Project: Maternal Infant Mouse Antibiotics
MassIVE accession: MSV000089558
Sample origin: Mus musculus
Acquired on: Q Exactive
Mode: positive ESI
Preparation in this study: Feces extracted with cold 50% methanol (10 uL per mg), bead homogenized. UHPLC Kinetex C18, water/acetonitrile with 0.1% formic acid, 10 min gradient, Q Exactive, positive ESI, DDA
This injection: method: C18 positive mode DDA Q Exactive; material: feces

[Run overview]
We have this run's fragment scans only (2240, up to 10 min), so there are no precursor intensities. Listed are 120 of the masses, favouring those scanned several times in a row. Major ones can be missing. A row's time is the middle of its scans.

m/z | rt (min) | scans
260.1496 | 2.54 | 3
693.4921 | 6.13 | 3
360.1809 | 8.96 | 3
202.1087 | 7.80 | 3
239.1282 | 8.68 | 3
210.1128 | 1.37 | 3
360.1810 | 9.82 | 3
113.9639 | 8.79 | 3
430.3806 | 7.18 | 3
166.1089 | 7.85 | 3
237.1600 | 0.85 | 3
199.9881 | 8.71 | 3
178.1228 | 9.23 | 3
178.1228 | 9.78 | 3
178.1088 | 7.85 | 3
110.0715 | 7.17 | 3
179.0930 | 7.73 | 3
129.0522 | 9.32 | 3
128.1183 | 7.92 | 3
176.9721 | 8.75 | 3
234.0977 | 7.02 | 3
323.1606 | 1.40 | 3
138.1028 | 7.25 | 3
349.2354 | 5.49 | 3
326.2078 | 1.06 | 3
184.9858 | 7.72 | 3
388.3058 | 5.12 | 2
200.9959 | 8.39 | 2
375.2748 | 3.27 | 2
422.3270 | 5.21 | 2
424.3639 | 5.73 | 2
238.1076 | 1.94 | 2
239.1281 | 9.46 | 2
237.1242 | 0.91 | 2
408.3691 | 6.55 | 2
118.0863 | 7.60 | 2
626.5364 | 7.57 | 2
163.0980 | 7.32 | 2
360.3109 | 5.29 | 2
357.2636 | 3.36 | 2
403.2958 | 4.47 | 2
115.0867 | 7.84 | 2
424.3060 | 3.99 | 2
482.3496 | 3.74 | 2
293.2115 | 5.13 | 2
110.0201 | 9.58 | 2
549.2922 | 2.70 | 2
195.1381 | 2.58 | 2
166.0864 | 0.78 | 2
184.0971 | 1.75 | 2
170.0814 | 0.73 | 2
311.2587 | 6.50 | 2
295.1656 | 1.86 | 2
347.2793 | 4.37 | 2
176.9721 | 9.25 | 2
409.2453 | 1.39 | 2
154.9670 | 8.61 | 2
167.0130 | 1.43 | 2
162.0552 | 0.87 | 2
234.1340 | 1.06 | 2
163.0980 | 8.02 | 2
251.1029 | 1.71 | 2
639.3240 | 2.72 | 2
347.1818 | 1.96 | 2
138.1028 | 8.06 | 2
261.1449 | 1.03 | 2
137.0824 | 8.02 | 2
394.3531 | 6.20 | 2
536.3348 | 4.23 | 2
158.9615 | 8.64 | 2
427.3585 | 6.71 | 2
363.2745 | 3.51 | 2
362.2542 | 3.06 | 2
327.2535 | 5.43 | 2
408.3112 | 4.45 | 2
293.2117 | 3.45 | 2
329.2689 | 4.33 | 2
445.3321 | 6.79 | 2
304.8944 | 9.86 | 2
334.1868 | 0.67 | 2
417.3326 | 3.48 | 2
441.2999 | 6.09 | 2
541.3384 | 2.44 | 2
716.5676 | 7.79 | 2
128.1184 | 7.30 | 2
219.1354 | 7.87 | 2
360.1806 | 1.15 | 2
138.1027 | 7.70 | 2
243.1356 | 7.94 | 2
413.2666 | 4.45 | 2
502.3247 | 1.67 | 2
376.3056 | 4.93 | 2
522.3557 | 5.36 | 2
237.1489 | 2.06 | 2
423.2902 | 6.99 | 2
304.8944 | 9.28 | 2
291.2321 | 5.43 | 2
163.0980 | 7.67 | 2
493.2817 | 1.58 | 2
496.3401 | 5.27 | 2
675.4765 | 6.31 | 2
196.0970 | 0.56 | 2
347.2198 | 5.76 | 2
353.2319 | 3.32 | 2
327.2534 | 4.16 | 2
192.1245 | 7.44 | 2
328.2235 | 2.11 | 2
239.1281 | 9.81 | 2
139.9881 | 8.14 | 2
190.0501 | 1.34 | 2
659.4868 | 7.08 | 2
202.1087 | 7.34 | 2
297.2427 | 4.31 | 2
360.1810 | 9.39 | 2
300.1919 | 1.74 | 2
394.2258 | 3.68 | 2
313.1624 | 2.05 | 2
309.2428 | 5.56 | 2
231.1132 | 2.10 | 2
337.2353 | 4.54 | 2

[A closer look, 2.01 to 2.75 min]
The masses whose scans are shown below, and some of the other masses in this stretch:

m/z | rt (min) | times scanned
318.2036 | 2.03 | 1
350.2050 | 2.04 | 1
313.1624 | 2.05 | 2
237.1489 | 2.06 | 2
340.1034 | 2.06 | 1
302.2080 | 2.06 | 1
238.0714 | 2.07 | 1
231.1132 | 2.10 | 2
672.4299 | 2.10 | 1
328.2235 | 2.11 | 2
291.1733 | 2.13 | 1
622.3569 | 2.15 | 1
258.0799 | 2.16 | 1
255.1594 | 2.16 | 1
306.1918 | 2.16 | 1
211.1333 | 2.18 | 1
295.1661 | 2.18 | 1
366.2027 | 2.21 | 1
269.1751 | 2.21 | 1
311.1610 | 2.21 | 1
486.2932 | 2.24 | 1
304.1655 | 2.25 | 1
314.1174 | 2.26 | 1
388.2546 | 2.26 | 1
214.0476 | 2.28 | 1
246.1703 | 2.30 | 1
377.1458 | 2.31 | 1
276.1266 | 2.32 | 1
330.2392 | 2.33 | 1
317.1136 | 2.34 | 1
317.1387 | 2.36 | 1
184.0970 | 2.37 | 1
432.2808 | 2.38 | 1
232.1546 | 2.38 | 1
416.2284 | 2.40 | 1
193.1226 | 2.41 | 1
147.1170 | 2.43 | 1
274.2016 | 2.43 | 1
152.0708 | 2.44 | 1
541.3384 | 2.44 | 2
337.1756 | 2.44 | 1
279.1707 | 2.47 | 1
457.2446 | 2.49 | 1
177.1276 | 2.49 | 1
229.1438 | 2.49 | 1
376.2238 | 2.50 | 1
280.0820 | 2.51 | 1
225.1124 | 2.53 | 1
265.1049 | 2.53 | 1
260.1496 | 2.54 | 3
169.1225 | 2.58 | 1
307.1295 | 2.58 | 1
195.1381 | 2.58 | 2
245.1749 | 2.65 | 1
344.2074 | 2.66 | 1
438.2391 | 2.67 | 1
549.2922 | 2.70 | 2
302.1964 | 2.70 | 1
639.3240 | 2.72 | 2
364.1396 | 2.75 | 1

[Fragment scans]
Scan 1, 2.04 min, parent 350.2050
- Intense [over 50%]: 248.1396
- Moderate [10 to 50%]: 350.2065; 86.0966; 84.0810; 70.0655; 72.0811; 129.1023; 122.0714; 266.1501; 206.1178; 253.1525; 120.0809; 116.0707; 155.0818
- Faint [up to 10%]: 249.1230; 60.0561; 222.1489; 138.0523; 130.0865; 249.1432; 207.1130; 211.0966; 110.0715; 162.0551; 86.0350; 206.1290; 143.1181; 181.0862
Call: Tentatively Leu-Val-Pro, CC(C)CC(N)C(=O)NC(C(=O)N1CCCC1C(=O)O)C(C)C or a related isomer (C16H29N3O4, [M+Na]+). Likely class: Carboxylic acids and derivatives. This ion alone may not settle the call.
Peaks: 70.0655 = C4H8N+; 72.0811 = C4H10N+; 84.0810 = C5H10N+; 86.0966 = C5H12N+; 110.0715 = C5H8N3+; 116.0707 = C5H10NO2+; 120.0809 = C8H10N+; 122.0714 = C6H8N3+; 129.1023 = C6H13N2O+; 130.0865 = C6H12NO2+; 138.0523 = C5H9NNaO2+; 143.1181 = C7H15N2O+; 155.0818 = C7H11N2O2+; 162.0551 = C9H8NO2+; 181.0862 = C10H13O3+; 206.1178 = C12H16NO2+; 206.1290 = C11H16N3O+; 207.1130 = C11H15N2O2+; 211.0966 = C11H15O4+; 222.1489 = C13H20NO2+; 248.1396 = C13H18N3O2+; 249.1230 = C13H17N2O3+; 253.1525 = C11H22N2NaO3+ (loss of C5H7NO); 266.1501 = C13H20N3O3+; 350.2065 = precursor

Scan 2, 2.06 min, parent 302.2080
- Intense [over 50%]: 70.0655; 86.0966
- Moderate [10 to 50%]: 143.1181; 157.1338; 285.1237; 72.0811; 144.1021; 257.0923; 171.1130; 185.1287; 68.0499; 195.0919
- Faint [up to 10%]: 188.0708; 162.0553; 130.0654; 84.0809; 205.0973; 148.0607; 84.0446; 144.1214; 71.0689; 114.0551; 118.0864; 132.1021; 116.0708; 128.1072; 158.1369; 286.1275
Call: Likely formula C14H27N3O4 ([M+H]+, ion C14H28N3O4+).
Peaks: 68.0499 = C4H6N+; 70.0655 = C4H8N+; 72.0811 = C4H10N+; 84.0809 = C5H10N+; 86.0966 = C5H12N+; 130.0654 = C9H8N+; 143.1181 = C7H15N2O+; 144.1021 = C7H14NO2+; 148.0607 = C5H10NO4+; 157.1338 = C8H17N2O+; 162.0553 = C9H8NO2+; 171.1130 = C8H15N2O2+; 185.1287 = C9H17N2O2+

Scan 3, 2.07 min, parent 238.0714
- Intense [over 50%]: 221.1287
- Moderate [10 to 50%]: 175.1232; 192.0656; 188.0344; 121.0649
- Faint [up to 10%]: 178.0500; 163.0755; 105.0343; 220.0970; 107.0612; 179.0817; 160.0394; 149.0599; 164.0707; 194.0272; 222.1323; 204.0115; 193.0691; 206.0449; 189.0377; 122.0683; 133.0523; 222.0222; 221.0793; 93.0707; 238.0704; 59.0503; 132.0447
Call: Best ion formula, uncertain: C11H12NO5+. Much of the strong signal is not assigned to this ion.

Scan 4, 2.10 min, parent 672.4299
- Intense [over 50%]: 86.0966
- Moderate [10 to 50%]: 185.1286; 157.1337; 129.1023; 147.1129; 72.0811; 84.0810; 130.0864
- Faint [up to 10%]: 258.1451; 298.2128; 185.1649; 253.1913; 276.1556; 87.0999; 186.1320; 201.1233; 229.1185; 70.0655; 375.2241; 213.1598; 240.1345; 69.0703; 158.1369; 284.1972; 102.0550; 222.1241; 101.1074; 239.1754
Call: Likely formula C31H57N7O9 ([M+H]+, ion C31H58N7O9+). Likely class: Carboxylic acids and derivatives.
Peaks: 72.0811 = C4H10N+; 84.0810 = C5H10N+; 86.0966 = C5H12N+; 129.1023 = C6H13N2O+; 130.0864 = C6H12NO2+; 147.1129 = C6H15N2O2+; 157.1337 = C8H17N2O+; 185.1286 = C9H17N2O2+; 185.1649 = C10H21N2O+; 253.1913 = C14H25N2O2+; 258.1451 = C11H20N3O4+; 276.1556 = C11H22N3O5+; 298.2128 = C15H28N3O3+

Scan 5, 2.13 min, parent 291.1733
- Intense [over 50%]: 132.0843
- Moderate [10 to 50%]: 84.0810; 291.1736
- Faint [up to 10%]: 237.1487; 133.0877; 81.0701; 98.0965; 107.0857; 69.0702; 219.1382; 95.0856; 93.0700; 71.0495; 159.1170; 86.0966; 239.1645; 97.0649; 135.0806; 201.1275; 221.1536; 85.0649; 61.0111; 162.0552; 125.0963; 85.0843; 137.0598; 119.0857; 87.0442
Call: Likely formula C13H26N2O3S ([M+H]+, ion C13H27N2O3S+). Likely class: Carboxylic acids and derivatives.
Peaks: 81.0701 = C6H9+; 84.0810 = C5H10N+; 98.0965 = C6H12N+; 107.0857 = C8H11+; 132.0843 = C6H14NS+; 291.1736 = precursor

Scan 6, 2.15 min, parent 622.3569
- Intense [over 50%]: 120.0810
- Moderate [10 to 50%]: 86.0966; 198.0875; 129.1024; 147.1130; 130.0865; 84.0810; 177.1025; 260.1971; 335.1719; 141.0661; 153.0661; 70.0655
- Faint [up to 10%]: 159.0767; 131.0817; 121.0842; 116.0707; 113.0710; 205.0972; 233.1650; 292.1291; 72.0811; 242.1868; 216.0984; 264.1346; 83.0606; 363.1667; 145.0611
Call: The ion is C29H48N7O8+. Likely class: Polypeptides.
Peaks: 70.0655 = C4H8N+; 72.0811 = C4H10N+; 84.0810 = C5H10N+; 86.0966 = C5H12N+; 113.0710 = C5H9N2O+; 116.0707 = C5H10NO2+; 120.0810 = C8H10N+; 129.1024 = C6H13N2O+; 130.0865 = C6H12NO2+; 131.0817 = C5H11N2O2+; 141.0661 = C6H9N2O2+; 147.1130 = C6H15N2O2+; 153.0661 = C7H9N2O2+; 159.0767 = C6H11N2O3+; 177.1025 = C10H13N2O+; 198.0875 = C8H12N3O3+; 205.0972 = C11H13N2O2+; 233.1650 = C14H21N2O+; 260.1971 = C12H26N3O3+; 292.1291 = C14H18N3O4+; 335.1719 = C16H23N4O4+

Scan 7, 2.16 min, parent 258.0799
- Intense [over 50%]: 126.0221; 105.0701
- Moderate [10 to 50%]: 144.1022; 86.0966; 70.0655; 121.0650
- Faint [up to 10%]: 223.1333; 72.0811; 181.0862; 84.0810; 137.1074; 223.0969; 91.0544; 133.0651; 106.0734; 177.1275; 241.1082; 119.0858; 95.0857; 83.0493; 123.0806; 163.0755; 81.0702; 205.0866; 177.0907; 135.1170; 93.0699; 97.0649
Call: Likely formula C11H15NO4S ([M+H]+, ion C11H16NO4S+).
Ranked candidates for C11H15NO4S [M+H]+: 0.09 O=C(CCc1ccccc1)NCCS(=O)(=O)O (in silico); 0.91 not listed
Peaks: 70.0655 = C4H8N+; 72.0811 = C4H10N+; 84.0810 = C5H10N+; 86.0966 = C5H12N+; 91.0544 = C7H7+; 95.0857 = C7H11+; 105.0701 = C8H9+; 119.0858 = C9H11+; 121.0650 = C8H9O+; 126.0221 = C2H8NO3S+; 133.0651 = C9H9O+; 144.1022 = C7H14NO2+; 181.0862 = C10H13O3+ (loss of CH3NOS)

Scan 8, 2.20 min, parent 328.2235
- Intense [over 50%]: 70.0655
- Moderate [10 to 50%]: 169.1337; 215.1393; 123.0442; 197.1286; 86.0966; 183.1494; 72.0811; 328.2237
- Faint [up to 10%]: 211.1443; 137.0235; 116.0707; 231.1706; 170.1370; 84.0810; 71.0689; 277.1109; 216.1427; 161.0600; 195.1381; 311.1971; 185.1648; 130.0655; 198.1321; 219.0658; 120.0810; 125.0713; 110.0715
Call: Appears at about the same time as scan 1, and together they fit one molecule, C16H29N3O4, as [M+Na]+ there and [M+H]+ here. So this ion is probably C16H30N3O4+.
Peaks: 70.0655 = C4H8N+; 72.0811 = C4H10N+; 84.0810 = C5H10N+; 86.0966 = C5H12N+; 116.0707 = C5H10NO2+; 169.1337 = C9H17N2O+; 183.1494 = C10H19N2O+; 197.1286 = C10H17N2O2+; 211.1443 = C11H19N2O2+; 215.1393 = C10H19N2O3+; 328.2237 = precursor

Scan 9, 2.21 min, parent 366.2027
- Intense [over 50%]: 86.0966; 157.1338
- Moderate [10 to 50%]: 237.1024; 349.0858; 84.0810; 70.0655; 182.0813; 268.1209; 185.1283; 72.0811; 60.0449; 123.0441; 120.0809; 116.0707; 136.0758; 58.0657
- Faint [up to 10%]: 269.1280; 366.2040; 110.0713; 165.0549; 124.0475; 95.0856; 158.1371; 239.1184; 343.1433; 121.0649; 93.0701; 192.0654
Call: Likely formula C18H27N3O5 ([M+H]+, ion C18H28N3O5+). Likely class: Polypeptides.
Ranked candidates for C18H27N3O5 [M+H]+: 0.17 Ile-Ala-Tyr, CCC(C)C(N)C(=O)NC(C)C(=O)NC(Cc1ccc(O)cc1)C(=O)O; 0.10 Ala-Ile-Tyr, CCC(C)C(NC(=O)C(C)N)C(=O)NC(Cc1ccc(O)cc1)C(=O)O; 0.06 Leu-Ala-Tyr, CC(C)CC(N)C(=O)NC(C)C(=O)NC(Cc1ccc(O)cc1)C(=O)O; 0.67 not listed
Peaks: 58.0657 = C3H8N+; 60.0449 = C2H6NO+; 70.0655 = C4H8N+; 72.0811 = C4H10N+; 84.0810 = C5H10N+; 86.0966 = C5H12N+; 93.0701 = C7H9+; 95.0856 = C7H11+; 110.0713 = C5H8N3+; 116.0707 = C5H10NO2+; 120.0809 = C8H10N+; 121.0649 = C8H9O+; 123.0441 = C7H7O2+; 136.0758 = C8H10NO+; 157.1338 = C8H17N2O+; 165.0549 = C9H9O3+; 182.0813 = C9H12NO3+; 185.1283 = C9H17N2O2+; 192.0654 = C10H10NO3+; 237.1024 = C15H13N2O+; 239.1184 = C15H15N2O+; 268.1209 = C16H16N2O2+•; 269.1280 = C16H17N2O2+; 366.2040 = precursor

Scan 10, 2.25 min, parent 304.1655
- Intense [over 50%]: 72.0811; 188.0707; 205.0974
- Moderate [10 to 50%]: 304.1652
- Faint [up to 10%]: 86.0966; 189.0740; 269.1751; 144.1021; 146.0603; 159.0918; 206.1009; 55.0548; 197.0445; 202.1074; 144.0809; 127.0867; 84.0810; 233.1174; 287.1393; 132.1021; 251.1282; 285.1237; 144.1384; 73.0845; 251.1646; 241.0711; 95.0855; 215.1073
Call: [M+H]+ of C16H21N3O3. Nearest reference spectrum Val-trp, C(Cc1c[nH]c2ccccc12)(NC(=O)C(N)C(C)C)C(=O)O; the fit is partial, so an isomer is as likely. Compound class: Carboxylic acids and derivatives.
Peaks: 55.0548 = C4H7+; 72.0811 = C4H10N+; 84.0810 = C5H10N+; 86.0966 = C5H12N+; 127.0867 = C6H11N2O+; 144.0809 = C10H10N+; 144.1021 = C7H14NO2+; 146.0603 = C9H8NO+; 159.0918 = C10H11N2+; 188.0707 = C11H10NO2+; 205.0974 = C11H13N2O2+ (loss of C5H9NO); 287.1393 = C16H19N2O3+ (loss of NH3); 304.1652 = precursor

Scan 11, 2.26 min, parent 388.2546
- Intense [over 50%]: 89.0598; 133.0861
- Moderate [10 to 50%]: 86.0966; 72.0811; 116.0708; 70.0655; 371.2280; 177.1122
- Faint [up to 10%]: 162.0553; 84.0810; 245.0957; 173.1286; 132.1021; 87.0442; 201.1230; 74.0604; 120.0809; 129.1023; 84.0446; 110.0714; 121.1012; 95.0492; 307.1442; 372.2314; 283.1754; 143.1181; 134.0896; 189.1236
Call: The ion is C16H38NO9+. Likely class: Organooxygen compounds.
Peaks: 87.0442 = C4H7O2+; 89.0598 = C4H9O2+; 162.0553 = C9H8NO2+; 177.1122 = C8H17O4+; 371.2280 = C16H35O9+ (loss of NH3)

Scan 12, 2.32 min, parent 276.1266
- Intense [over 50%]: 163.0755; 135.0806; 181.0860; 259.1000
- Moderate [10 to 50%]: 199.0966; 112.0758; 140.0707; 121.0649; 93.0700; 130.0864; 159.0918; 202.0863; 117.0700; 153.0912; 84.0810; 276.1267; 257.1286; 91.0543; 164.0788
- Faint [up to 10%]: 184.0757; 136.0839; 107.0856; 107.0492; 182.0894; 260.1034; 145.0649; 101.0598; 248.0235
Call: The ion is C12H22NO4S+.
Peaks: 91.0543 = C7H7+; 93.0700 = C7H9+; 101.0598 = C5H9O2+; 107.0492 = C7H7O+; 107.0856 = C8H11+; 117.0700 = C9H9+; 121.0649 = C8H9O+; 135.0806 = C9H11O+; 145.0649 = C10H9O+; 153.0912 = C9H13O2+; 163.0755 = C10H11O2+; 181.0860 = C10H13O3+; 199.0966 = C10H15O4+ (loss of C2H7NS); 259.1000 = C12H19O4S+ (loss of NH3); 276.1267 = precursor

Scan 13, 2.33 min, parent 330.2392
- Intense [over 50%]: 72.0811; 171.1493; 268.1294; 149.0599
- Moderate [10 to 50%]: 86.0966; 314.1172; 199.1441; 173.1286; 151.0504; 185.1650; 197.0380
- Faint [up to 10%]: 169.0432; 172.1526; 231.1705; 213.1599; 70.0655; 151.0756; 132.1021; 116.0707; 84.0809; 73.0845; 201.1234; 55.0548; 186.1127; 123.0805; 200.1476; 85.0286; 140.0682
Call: Likely formula C16H31N3O4 ([M+H]+, ion C16H32N3O4+).
Ranked candidates for C16H31N3O4 [M+H]+: 0.19 Val-Val-Ile, CCC(C)C(NC(=O)C(NC(=O)C(N)C(C)C)C(C)C)C(=O)O; 0.05 Leu-Val-Val, CC(C)CC(N)C(=O)NC(C(=O)NC(C(=O)O)C(C)C)C(C)C; 0.05 Val-Ile-Val, CCC(C)C(NC(=O)C(N)C(C)C)C(=O)NC(C(=O)O)C(C)C; 0.04 Ile-Val-Val, CCC(C)C(N)C(=O)NC(C(=O)NC(C(=O)O)C(C)C)C(C)C; 0.67 not listed
Peaks: 70.0655 = C4H8N+; 72.0811 = C4H10N+; 84.0809 = C5H10N+; 86.0966 = C5H12N+; 116.0707 = C5H10NO2+; 132.1021 = C6H14NO2+; 149.0599 = C9H9O2+; 151.0504 = C7H7N2O2+; 151.0756 = C9H11O2+; 171.1493 = C9H19N2O+; 173.1286 = C8H17N2O2+; 185.1650 = C10H21N2O+; 199.1441 = C10H19N2O2+; 213.1599 = C11H21N2O2+; 231.1705 = C11H23N2O3+ (loss of C5H9NO)

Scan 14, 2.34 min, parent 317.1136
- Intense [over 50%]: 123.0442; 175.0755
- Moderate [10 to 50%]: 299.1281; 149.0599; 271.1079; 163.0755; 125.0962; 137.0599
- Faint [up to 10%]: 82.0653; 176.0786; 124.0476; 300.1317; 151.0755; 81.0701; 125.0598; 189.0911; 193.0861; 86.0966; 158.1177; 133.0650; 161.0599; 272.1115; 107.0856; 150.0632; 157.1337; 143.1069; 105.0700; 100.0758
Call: Best ion formula, uncertain: C16H17N2O5+.
Peaks: 81.0701 = C6H9+; 82.0653 = C5H8N+; 123.0442 = C7H7O2+; 125.0598 = C7H9O2+; 125.0962 = C8H13O+; 137.0599 = C8H9O2+; 149.0599 = C9H9O2+; 151.0755 = C9H11O2+; 163.0755 = C10H11O2+; 175.0755 = C11H11O2+; 189.0911 = C12H13O2+; 193.0861 = C11H13O3+; 271.1079 = C15H15N2O3+ (loss of CH2O2)

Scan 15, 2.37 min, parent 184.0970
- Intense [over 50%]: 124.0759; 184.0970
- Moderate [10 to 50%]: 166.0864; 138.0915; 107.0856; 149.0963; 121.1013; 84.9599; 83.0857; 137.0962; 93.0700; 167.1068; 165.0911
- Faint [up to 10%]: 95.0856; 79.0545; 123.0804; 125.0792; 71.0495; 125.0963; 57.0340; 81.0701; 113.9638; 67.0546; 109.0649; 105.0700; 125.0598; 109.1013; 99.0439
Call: The ion is C9H14NO3+.
Peaks: 57.0340 = C3H5O+; 67.0546 = C5H7+; 71.0495 = C4H7O+; 79.0545 = C6H7+; 81.0701 = C6H9+; 83.0857 = C6H11+; 93.0700 = C7H9+ (loss of C2H5NO3); 95.0856 = C7H11+ (loss of C2H3NO3); 99.0439 = C5H7O2+ (loss of C4H7NO); 105.0700 = C8H9+ (loss of CH5NO3); 107.0856 = C8H11+ (loss of CH3NO3); 109.0649 = C7H9O+ (loss of C2H5NO2); 109.1013 = C8H13+ (loss of CHNO3); 123.0804 = C8H11O+ (loss of CH3NO2); 124.0759 = C7H10NO+ (loss of C2H4O2); 125.0598 = C7H9O2+ (loss of C2H5NO); 125.0963 = C8H13O+ (loss of CHNO2); 138.0915 = C8H12NO+ (loss of CH2O2); 166.0864 = C9H12NO2+ (loss of H2O); 184.0970 = precursor

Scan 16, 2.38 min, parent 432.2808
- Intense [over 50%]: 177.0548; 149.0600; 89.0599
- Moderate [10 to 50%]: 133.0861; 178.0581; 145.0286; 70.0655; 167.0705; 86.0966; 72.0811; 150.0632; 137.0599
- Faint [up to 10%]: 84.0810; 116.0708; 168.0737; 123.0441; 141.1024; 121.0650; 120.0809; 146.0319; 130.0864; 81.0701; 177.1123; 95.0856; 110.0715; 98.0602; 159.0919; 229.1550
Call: The ion is C18H42NO10+. Likely class: Organooxygen compounds.
Peaks: 81.0701 = C6H9+; 89.0599 = C4H9O2+; 121.0650 = C8H9O+; 123.0441 = C7H7O2+; 137.0599 = C8H9O2+; 145.0286 = C9H5O2+; 149.0600 = C9H9O2+; 167.0705 = C9H11O3+; 177.0548 = C10H9O3+; 177.1123 = C8H17O4+

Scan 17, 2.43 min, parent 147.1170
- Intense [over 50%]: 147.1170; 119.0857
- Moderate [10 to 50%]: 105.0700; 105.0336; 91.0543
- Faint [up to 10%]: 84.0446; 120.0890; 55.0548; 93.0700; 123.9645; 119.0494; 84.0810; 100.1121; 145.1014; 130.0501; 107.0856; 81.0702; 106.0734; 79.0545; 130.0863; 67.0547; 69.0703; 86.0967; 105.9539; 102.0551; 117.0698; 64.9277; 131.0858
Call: The ion is C11H15+. May be an in-source fragment.
Peaks: 55.0548 = C4H7+ (loss of C7H8); 79.0545 = C6H7+ (loss of C5H8); 81.0702 = C6H9+ (loss of C5H6); 91.0543 = C7H7+ (loss of C4H8); 93.0700 = C7H9+ (loss of C4H6); 105.0700 = C8H9+ (loss of C3H6); 107.0856 = C8H11+ (loss of C3H4); 119.0857 = C9H11+ (loss of C2H4); 147.1170 = precursor

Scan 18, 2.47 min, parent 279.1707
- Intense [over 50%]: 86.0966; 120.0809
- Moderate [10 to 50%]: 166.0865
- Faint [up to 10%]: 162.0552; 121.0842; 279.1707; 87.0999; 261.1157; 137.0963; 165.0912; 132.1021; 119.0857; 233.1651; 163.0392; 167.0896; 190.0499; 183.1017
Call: The ion is C15H23N2O3+. Likely class: Carboxylic acids and derivatives.
Peaks: 86.0966 = C5H12N+; 120.0809 = C8H10N+; 162.0552 = C9H8NO2+; 166.0865 = C9H12NO2+; 279.1707 = precursor

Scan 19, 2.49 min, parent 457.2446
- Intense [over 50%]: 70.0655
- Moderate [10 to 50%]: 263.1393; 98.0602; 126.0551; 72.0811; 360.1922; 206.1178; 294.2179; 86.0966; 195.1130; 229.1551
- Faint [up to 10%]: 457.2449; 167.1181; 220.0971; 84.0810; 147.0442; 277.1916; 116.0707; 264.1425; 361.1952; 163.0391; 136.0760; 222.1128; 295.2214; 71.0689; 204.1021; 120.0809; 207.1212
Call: Likely formula C24H32N4O5 ([M+H]+, ion C24H33N4O5+). Likely class: Polypeptides.
Ranked candidates for C24H32N4O5 [M+H]+: 0.22 O=C(O)C(Cc1ccccc1)NC(=O)C1CCCN1C(=O)C1CCCN1C(=O)C1CCCN1 (in silico); 0.78 not listed
Peaks: 70.0655 = C4H8N+; 72.0811 = C4H10N+; 84.0810 = C5H10N+; 86.0966 = C5H12N+; 98.0602 = C5H8NO+; 116.0707 = C5H10NO2+; 126.0551 = C6H8NO2+; 136.0760 = C8H10NO+; 147.0442 = C9H7O2+; 163.0391 = C9H7O3+; 167.1181 = C9H15N2O+; 195.1130 = C10H15N2O2+; 204.1021 = C12H14NO2+; 206.1178 = C12H16NO2+; 220.0971 = C12H14NO3+; 222.1128 = C12H16NO3+; 229.1551 = C11H21N2O3+; 263.1393 = C14H19N2O3+; 277.1916 = C16H25N2O2+; 294.2179 = C16H28N3O2+; 360.1922 = C19H26N3O4+ (loss of C5H7NO); 457.2449 = precursor

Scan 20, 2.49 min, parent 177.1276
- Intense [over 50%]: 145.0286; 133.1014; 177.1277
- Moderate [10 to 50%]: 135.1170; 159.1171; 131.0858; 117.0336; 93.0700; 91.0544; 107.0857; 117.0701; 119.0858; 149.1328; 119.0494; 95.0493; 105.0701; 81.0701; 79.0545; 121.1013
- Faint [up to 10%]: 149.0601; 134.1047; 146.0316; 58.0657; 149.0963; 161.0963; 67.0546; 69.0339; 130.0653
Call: The ion is C12H17O+.
Peaks: 67.0546 = C5H7+; 69.0339 = C4H5O+; 79.0545 = C6H7+ (loss of C6H10O); 81.0701 = C6H9+ (loss of C6H8O); 91.0544 = C7H7+ (loss of C5H10O); 93.0700 = C7H9+ (loss of C5H8O); 95.0493 = C6H7O+ (loss of C6H10); 105.0701 = C8H9+ (loss of C4H8O); 107.0857 = C8H11+ (loss of C4H6O); 117.0701 = C9H9+ (loss of C3H8O); 119.0494 = C8H7O+ (loss of C4H10); 119.0858 = C9H11+ (loss of C3H6O); 131.0858 = C10H11+ (loss of C2H6O); 149.0963 = C10H13O+ (loss of C2H4); 149.1328 = C11H17+ (loss of CO); 159.1171 = C12H15+ (loss of H2O); 161.0963 = C11H13O+ (loss of CH4); 177.1277 = precursor

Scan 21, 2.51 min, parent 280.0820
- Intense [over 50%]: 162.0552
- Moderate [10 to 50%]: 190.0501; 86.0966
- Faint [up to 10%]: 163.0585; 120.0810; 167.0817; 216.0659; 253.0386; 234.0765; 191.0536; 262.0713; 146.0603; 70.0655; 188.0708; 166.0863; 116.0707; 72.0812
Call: Likely formula C13H13NO6 ([M+H]+, ion C13H14NO6+).
Peaks: 120.0810 = C8H10N+; 162.0552 = C9H8NO2+; 190.0501 = C10H8NO3+ (loss of C3H6O3)

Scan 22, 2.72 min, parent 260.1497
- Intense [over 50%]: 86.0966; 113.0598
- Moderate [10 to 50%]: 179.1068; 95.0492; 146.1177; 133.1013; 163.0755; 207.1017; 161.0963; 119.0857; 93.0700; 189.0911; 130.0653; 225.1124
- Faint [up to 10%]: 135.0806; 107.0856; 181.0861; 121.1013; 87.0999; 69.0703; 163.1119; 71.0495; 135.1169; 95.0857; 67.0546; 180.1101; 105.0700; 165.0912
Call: Best ion formula, uncertain: C12H22NO5+.
Peaks: 67.0546 = C5H7+; 69.0703 = C5H9+; 71.0495 = C4H7O+; 86.0966 = C5H12N+; 93.0700 = C7H9+; 95.0492 = C6H7O+; 95.0857 = C7H11+; 105.0700 = C8H9+; 107.0856 = C8H11+; 113.0598 = C6H9O2+; 119.0857 = C9H11+; 130.0653 = C9H8N+; 135.0806 = C9H11O+; 146.1177 = C7H16NO2+; 161.0963 = C11H13O+; 163.0755 = C10H11O2+; 163.1119 = C11H15O+; 165.0912 = C10H13O2+; 179.1068 = C11H15O2+; 181.0861 = C10H13O3+; 189.0911 = C12H13O2+; 207.1017 = C12H15O3+ (loss of 2 H2O + NH3); 225.1124 = C12H17O4+ (loss of H2O + NH3)

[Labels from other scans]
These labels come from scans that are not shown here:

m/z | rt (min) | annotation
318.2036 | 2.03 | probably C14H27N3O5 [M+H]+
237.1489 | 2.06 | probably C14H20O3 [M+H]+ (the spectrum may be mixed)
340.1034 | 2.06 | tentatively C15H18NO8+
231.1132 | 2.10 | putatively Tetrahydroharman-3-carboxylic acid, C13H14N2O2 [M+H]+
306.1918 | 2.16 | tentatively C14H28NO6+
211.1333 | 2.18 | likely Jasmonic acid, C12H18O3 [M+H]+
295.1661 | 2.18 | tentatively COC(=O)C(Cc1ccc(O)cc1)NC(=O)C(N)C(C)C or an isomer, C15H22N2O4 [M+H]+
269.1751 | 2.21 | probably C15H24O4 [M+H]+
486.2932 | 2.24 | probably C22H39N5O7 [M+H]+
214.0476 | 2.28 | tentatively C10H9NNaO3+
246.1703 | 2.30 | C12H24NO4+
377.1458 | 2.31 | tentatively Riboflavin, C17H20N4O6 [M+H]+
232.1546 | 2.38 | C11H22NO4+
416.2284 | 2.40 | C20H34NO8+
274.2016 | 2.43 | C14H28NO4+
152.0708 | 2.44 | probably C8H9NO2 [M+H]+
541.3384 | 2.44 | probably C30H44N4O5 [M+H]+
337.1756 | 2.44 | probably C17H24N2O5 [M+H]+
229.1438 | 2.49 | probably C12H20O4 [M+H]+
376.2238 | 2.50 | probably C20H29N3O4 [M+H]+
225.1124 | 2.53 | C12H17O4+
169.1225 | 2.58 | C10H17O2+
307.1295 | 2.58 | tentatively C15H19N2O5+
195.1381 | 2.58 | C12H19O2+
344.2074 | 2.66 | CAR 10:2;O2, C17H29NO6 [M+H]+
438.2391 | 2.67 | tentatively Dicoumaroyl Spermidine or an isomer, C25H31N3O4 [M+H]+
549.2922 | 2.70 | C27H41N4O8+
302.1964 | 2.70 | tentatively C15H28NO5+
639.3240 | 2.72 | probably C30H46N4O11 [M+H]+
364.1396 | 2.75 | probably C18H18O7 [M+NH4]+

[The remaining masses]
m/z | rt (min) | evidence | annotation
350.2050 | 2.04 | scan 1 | tentatively Leu-Val-Pro or an isomer, C16H29N3O4 [M+Na]+
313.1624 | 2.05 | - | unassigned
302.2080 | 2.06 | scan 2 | probably C14H27N3O4 [M+H]+
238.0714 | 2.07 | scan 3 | tentatively C11H12NO5+ (the spectrum may be mixed)
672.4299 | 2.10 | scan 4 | probably C31H57N7O9 [M+H]+
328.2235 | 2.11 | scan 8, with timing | probably [M+H]+ of the molecule that gives 350.2050 (tentatively Leu-Val-Pro or an isomer)
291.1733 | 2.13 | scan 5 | probably C13H26N2O3S [M+H]+
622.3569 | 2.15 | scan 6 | C29H48N7O8+
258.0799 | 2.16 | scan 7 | probably C11H15NO4S [M+H]+
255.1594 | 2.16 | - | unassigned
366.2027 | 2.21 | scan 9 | probably C18H27N3O5 [M+H]+
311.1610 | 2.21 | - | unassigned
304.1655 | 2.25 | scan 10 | tentatively Val-trp or an isomer, C16H21N3O3 [M+H]+
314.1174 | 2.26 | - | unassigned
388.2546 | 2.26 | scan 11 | C16H38NO9+
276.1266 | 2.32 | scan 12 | C12H22NO4S+
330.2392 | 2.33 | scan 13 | probably C16H31N3O4 [M+H]+
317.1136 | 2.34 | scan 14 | tentatively C16H17N2O5+
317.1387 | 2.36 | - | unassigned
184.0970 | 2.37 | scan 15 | C9H14NO3+
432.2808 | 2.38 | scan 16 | C18H42NO10+
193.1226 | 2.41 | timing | probably [M+H-2H2O]+ of the molecule that gives 229.1438 (C12H20O4)
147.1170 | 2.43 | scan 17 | C11H15+
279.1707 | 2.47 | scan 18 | C15H23N2O3+
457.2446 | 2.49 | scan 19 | probably C24H32N4O5 [M+H]+
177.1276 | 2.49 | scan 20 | C12H17O+
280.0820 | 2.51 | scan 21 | probably C13H13NO6 [M+H]+
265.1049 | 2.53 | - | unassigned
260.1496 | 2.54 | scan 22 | tentatively C12H22NO5+
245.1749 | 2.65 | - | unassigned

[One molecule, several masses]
- At 2.04 min, 2 masses probably come from one molecule, tentatively Leu-Val-Pro or an isomer (C16H29N3O4): 350.2050 [M+Na]+ and 328.2235 [M+H]+.
- At 2.49 min, 2 masses probably come from one molecule, C12H20O4: 229.1438 [M+H]+ and 193.1226 [M+H-2H2O]+.